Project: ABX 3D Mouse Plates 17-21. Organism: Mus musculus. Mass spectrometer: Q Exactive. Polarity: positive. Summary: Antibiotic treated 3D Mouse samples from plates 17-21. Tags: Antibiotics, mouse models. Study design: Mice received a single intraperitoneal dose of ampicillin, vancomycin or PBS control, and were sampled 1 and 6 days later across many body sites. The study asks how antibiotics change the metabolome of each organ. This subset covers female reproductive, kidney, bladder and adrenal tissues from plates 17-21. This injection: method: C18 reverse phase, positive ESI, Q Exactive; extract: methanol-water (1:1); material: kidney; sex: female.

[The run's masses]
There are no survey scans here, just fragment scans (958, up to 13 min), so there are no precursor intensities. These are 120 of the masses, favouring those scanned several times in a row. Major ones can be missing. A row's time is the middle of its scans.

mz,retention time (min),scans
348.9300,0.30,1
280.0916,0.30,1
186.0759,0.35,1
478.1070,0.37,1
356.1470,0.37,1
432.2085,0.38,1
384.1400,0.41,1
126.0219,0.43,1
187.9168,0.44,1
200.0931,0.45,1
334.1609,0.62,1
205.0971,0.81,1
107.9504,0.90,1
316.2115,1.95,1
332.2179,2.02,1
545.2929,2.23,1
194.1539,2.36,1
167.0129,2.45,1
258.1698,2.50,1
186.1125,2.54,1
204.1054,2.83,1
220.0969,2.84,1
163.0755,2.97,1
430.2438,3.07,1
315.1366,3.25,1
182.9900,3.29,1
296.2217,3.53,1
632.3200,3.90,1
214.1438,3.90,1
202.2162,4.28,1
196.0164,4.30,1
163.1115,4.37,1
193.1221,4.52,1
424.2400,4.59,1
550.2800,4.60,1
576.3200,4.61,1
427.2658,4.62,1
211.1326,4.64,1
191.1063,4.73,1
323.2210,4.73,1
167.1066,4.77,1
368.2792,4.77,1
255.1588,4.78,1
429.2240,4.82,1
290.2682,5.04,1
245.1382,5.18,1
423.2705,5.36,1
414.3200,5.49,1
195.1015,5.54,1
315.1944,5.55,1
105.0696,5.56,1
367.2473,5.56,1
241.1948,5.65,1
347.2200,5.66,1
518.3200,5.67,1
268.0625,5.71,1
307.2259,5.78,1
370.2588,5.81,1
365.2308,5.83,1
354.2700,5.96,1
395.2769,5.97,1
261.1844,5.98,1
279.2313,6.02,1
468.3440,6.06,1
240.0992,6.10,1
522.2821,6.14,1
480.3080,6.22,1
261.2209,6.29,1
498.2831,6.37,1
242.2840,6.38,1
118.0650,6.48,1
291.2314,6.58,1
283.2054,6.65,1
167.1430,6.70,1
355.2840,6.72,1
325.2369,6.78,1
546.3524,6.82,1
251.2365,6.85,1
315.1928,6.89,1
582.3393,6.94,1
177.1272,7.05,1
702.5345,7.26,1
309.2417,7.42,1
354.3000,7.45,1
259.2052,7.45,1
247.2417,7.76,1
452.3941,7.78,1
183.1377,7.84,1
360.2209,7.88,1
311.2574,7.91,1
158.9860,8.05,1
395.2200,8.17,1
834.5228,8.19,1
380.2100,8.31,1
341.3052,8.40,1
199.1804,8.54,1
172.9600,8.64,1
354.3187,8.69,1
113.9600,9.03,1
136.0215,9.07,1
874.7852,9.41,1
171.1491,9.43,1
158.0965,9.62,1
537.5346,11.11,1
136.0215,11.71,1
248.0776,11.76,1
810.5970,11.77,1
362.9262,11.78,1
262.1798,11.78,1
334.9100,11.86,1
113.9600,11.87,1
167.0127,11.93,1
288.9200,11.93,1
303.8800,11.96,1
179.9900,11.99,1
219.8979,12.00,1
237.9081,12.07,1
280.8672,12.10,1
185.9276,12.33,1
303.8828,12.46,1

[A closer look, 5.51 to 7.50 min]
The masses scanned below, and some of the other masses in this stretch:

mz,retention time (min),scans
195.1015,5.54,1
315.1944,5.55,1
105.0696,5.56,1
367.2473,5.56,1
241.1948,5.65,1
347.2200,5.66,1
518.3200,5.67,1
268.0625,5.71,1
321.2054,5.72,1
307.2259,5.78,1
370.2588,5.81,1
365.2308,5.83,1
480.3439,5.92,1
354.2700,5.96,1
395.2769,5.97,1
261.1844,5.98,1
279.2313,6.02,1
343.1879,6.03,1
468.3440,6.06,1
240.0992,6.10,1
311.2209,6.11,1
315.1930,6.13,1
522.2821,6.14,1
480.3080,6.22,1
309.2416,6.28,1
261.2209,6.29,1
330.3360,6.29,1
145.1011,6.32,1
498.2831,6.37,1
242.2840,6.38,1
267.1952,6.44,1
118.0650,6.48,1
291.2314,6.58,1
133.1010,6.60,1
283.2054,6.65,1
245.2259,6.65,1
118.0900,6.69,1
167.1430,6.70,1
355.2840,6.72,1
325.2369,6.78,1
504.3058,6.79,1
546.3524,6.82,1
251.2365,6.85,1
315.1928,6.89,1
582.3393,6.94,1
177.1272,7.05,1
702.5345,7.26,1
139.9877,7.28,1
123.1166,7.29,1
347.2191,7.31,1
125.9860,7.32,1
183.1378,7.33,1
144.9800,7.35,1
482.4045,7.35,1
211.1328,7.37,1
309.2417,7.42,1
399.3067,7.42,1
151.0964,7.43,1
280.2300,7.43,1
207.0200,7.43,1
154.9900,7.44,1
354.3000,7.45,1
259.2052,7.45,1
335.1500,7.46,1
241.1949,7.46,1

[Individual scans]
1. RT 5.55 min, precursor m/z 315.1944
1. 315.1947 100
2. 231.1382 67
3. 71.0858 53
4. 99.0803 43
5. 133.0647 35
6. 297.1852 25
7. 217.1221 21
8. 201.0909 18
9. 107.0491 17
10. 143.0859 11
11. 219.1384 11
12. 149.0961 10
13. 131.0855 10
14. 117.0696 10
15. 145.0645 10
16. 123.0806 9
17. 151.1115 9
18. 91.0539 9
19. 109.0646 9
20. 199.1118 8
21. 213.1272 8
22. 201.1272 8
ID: Ion formula C20H27O3+; adduct and structure open.

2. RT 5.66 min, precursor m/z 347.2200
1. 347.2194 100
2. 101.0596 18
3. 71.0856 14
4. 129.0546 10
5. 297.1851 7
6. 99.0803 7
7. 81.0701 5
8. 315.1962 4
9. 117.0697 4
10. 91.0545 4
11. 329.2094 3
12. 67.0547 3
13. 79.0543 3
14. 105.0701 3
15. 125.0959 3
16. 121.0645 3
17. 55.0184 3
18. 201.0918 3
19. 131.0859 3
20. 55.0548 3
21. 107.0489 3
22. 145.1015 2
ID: Ion formula C21H31O4+; adduct and structure open.

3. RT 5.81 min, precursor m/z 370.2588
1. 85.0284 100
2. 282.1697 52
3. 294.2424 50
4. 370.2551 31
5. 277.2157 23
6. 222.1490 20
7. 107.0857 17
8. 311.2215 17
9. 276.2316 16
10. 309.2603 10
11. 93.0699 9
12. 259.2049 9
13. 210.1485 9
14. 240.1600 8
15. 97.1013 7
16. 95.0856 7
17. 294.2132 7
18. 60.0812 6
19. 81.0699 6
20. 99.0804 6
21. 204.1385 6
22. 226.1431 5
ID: Fragments are those of a acylcarnitine. Mass fits CAR 13:2;O, C20H35NO5, as [M+H]+. The places of the oxygens and of any double bond are not determined.

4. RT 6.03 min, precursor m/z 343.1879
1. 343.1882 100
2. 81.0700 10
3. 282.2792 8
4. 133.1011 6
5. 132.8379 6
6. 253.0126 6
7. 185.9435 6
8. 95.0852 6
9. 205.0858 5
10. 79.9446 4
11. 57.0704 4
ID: Ion formula C19H28NaO4+; adduct and structure open. This ion alone may not settle the call.

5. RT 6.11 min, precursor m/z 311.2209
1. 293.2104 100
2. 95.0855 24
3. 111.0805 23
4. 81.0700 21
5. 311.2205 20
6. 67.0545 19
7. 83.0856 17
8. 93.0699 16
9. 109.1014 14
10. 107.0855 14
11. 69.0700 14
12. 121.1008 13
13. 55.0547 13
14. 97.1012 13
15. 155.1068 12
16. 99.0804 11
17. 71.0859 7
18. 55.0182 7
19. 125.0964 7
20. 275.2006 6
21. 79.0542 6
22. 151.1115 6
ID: Level 3: related to the [M+H-H2O]+ ion of 8-hydroxy-8-(3-octyloxiran-2-yl)octanoic acid, CCCCCCCCC1OC1C(O)CCCCCCC(=O)O, with +O -H2 (+13.9793 Da). That gives C18H31O4+. The scaffold is a hypothesis.

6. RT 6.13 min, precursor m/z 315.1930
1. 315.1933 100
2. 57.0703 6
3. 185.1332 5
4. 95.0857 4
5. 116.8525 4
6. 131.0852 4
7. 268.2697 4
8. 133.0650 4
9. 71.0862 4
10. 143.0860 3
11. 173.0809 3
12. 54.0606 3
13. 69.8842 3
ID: Ion formula C18H28NaO3+; adduct and structure open. This ion alone may not settle the call.

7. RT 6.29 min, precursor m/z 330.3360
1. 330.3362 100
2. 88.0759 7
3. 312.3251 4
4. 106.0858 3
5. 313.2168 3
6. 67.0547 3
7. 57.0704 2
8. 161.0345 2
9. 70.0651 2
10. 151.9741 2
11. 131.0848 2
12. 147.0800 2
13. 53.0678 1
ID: Ion formula C20H44NO2+; adduct and structure open. Class: Fatty Acyls.

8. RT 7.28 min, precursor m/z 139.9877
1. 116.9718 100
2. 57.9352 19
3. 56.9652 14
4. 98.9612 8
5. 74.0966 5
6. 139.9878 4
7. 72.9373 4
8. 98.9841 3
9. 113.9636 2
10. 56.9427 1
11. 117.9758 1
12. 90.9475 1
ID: Likely inorganic or metal-containing ion.

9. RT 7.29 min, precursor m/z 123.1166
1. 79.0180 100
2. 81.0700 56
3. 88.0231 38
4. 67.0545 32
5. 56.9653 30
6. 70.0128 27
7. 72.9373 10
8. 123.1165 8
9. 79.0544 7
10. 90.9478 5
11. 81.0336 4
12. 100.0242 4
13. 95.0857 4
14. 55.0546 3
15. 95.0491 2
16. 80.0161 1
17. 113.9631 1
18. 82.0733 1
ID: Mass differences fit C3H6 to 81.0700, C4H8 to 67.0545. Tentative composition C9H15+. Some main peaks are unassigned, so the spectrum may be mixed.

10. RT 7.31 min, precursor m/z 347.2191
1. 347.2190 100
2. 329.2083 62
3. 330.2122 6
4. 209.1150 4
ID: Mass differences fit H2O to 329.2083. C19H32NaO4+; most likely C19H32O4 as [M+Na]+. No structure assigned.

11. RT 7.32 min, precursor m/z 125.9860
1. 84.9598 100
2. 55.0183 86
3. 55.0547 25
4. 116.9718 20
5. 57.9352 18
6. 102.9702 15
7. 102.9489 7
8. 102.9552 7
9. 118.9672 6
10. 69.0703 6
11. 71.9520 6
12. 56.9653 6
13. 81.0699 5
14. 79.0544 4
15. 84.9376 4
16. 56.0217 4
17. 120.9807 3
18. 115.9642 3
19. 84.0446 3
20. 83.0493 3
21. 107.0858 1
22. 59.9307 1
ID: Likely inorganic or metal-containing ion.

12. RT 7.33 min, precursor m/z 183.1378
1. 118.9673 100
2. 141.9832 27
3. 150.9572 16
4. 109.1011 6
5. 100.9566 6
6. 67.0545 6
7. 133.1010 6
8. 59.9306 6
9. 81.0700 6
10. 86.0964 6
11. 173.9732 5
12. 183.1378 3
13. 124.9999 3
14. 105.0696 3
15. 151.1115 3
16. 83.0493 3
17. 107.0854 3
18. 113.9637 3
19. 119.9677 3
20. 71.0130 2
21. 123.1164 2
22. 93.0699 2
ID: Ion formula C11H19O2+; adduct and structure open. Some main peaks are unassigned, so the spectrum may be mixed.

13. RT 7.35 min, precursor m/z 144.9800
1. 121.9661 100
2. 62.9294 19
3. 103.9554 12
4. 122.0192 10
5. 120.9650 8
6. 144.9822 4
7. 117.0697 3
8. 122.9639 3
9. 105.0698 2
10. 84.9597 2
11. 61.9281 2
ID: Likely inorganic or metal-containing ion.

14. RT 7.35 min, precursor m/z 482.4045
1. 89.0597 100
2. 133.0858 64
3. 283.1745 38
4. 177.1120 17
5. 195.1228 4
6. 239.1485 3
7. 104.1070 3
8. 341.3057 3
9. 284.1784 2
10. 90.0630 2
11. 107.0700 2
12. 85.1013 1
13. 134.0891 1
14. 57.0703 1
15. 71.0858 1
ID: C25H56NO7+; most likely C25H52O7 as [M+NH4]+. No structure assigned. Class: Organooxygen compounds.
Candidates for C25H52O7 [M+NH4]+, with the chance of each: 0.27 CCCCCCCCCCCCCOCCOCCOCCOCCOCCOCCO | 0.08 CCCCCCCCCCCC(C)OCCOCCOCCOCCOCCOCCO (in silico) | 0.65 not listed

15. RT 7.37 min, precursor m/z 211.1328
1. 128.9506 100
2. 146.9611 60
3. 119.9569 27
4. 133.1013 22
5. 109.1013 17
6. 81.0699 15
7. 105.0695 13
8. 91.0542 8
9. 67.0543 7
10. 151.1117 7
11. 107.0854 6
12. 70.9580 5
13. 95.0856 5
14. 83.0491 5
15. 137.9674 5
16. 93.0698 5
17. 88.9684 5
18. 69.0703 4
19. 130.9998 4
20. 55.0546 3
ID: Tentative composition C12H19O3+. Some main peaks are unassigned, so the spectrum may be mixed.

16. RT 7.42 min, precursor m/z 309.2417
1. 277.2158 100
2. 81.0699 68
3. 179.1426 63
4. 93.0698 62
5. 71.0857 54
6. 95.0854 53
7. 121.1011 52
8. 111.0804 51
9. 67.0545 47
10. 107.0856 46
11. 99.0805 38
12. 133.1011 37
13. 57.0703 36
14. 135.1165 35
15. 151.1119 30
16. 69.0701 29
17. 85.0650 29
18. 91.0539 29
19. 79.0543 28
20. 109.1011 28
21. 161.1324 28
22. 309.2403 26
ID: Mass differences fit CH4O to 277.2158. Likely the lipid FA 18:3;O methyl ester (C19H32O3, [M+H]+).

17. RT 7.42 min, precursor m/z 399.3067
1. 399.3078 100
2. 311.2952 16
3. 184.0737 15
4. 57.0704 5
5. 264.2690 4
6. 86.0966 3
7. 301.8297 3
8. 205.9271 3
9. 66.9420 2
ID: Small ions: 86.0966 C5H12N+, 57.0704 C4H9+. No confident formula. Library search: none.

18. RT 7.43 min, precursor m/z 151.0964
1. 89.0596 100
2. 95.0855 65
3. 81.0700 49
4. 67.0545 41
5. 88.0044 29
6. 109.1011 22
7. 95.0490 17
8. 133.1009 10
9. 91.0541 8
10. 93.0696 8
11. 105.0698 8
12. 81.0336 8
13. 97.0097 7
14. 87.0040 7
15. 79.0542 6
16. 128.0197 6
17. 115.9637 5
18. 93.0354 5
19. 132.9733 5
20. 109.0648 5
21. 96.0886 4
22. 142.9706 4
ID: Likely Triethylene glycol, OCCOCCOCCO (C6H14O4, [M+H]+).

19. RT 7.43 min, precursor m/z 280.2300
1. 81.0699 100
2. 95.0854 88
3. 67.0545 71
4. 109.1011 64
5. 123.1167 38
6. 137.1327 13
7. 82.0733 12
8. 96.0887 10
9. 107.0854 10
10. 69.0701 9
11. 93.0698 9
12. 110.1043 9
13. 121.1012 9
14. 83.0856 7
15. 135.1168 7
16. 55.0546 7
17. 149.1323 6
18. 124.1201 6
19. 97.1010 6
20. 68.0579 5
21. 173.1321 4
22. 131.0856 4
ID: Small ions: 69.0701 C5H9+, 67.0545 C5H7+, 55.0546 C4H7+. No confident formula. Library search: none.

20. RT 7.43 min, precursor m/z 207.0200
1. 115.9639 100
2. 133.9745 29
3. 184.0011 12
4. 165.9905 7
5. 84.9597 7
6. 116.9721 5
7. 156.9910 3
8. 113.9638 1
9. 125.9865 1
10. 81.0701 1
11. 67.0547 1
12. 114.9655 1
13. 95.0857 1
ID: Likely inorganic or metal-containing ion. A better scan would help confirm this.

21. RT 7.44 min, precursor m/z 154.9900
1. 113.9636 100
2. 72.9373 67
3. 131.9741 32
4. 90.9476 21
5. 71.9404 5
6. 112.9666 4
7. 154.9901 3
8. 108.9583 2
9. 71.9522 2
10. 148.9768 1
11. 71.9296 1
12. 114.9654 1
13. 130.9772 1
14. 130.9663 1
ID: Likely inorganic or metal-containing ion.

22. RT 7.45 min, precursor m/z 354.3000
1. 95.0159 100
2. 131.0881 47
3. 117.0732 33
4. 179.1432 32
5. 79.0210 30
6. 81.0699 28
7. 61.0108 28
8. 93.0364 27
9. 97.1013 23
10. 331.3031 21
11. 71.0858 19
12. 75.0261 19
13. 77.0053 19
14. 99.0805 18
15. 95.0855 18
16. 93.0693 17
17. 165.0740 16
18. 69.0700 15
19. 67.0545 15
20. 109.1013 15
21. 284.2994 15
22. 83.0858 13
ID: Tentative composition C21H40NO3+. Some main peaks are unassigned, so the spectrum may be mixed.

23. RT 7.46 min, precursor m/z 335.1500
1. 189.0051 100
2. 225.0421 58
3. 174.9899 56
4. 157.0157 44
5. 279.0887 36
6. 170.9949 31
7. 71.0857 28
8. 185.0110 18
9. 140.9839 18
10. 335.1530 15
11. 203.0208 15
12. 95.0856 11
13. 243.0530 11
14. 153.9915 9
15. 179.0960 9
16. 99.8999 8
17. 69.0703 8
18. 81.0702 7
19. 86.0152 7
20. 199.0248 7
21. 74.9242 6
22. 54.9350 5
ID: Probably not a sample metabolite as such: nickel adduct ion, NiC16H27N3O+. A better scan would help confirm this.

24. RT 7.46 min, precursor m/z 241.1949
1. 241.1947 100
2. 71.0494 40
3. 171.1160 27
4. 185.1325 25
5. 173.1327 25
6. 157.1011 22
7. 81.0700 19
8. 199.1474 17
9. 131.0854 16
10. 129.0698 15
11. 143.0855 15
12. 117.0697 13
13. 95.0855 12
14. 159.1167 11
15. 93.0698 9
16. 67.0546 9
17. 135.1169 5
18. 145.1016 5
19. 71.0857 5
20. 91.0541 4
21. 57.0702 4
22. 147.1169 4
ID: Mass differences fit C3H6 to 199.1474, C4H8 to 185.1325, C5H8 to 173.1327. Ion formula C18H25+; adduct and structure open.

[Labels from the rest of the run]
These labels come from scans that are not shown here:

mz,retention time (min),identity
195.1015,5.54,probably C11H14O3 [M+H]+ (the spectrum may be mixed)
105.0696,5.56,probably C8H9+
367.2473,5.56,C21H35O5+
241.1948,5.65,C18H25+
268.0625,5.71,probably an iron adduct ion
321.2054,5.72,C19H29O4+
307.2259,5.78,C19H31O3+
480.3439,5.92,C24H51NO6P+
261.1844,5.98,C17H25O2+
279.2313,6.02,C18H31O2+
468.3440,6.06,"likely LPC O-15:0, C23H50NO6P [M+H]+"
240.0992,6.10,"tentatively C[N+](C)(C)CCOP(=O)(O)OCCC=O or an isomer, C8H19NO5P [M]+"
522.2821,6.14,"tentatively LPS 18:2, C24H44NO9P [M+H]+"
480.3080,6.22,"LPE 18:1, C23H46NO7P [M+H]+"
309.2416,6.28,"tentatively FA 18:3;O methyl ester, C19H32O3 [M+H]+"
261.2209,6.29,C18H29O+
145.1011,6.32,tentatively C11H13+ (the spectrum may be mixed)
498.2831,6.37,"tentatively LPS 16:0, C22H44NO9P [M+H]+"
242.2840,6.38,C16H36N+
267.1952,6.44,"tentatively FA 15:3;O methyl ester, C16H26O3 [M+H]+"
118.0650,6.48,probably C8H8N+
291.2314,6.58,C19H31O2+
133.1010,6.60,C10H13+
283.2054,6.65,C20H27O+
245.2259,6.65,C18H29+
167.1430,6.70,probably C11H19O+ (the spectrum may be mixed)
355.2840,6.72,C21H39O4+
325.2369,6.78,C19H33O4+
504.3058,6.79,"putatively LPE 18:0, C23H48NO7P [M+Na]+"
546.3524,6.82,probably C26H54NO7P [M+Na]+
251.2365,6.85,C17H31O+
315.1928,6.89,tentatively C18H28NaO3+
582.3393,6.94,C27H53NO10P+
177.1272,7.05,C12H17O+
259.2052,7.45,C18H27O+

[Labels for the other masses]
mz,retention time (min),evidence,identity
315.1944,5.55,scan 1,C20H27O3+
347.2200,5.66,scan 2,C21H31O4+
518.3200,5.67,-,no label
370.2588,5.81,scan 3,"CAR 13:2;O, C20H35NO5 [M+H]+"
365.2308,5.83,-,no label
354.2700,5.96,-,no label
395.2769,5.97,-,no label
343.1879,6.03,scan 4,probably C19H28NaO4+
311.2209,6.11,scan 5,C18H31O4+
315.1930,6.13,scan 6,probably C18H28NaO3+
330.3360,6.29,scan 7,C20H44NO2+
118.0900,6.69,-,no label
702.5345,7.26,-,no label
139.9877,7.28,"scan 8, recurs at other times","probably an inorganic or metal-containing ion (perhaps background, or a peak's tail)"
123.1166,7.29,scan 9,tentatively C9H15+ (the spectrum may be mixed)
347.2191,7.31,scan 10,probably C19H32O4 [M+Na]+
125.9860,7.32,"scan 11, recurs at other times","probably an inorganic or metal-containing ion (perhaps background, or a peak's tail)"
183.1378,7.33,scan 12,probably C11H19O2+ (the spectrum may be mixed)
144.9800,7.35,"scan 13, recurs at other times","probably an inorganic or metal-containing ion (perhaps background, or a peak's tail)"
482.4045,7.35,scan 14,probably C25H52O7 [M+NH4]+
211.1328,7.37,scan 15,tentatively C12H19O3+ (the spectrum may be mixed)
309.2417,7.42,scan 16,"likely FA 18:3;O methyl ester, C19H32O3 [M+H]+"
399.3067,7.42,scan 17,no label
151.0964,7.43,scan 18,"likely Triethylene glycol, C6H14O4 [M+H]+, usually a lab contaminant"
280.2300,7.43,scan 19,no label
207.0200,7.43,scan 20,probably an inorganic or metal-containing ion
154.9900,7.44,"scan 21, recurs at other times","probably an inorganic or metal-containing ion (perhaps background, or a peak's tail)"
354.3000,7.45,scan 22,tentatively C21H40NO3+ (the spectrum may be mixed)
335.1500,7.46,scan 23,probably a nickel adduct ion
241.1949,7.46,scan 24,C18H25+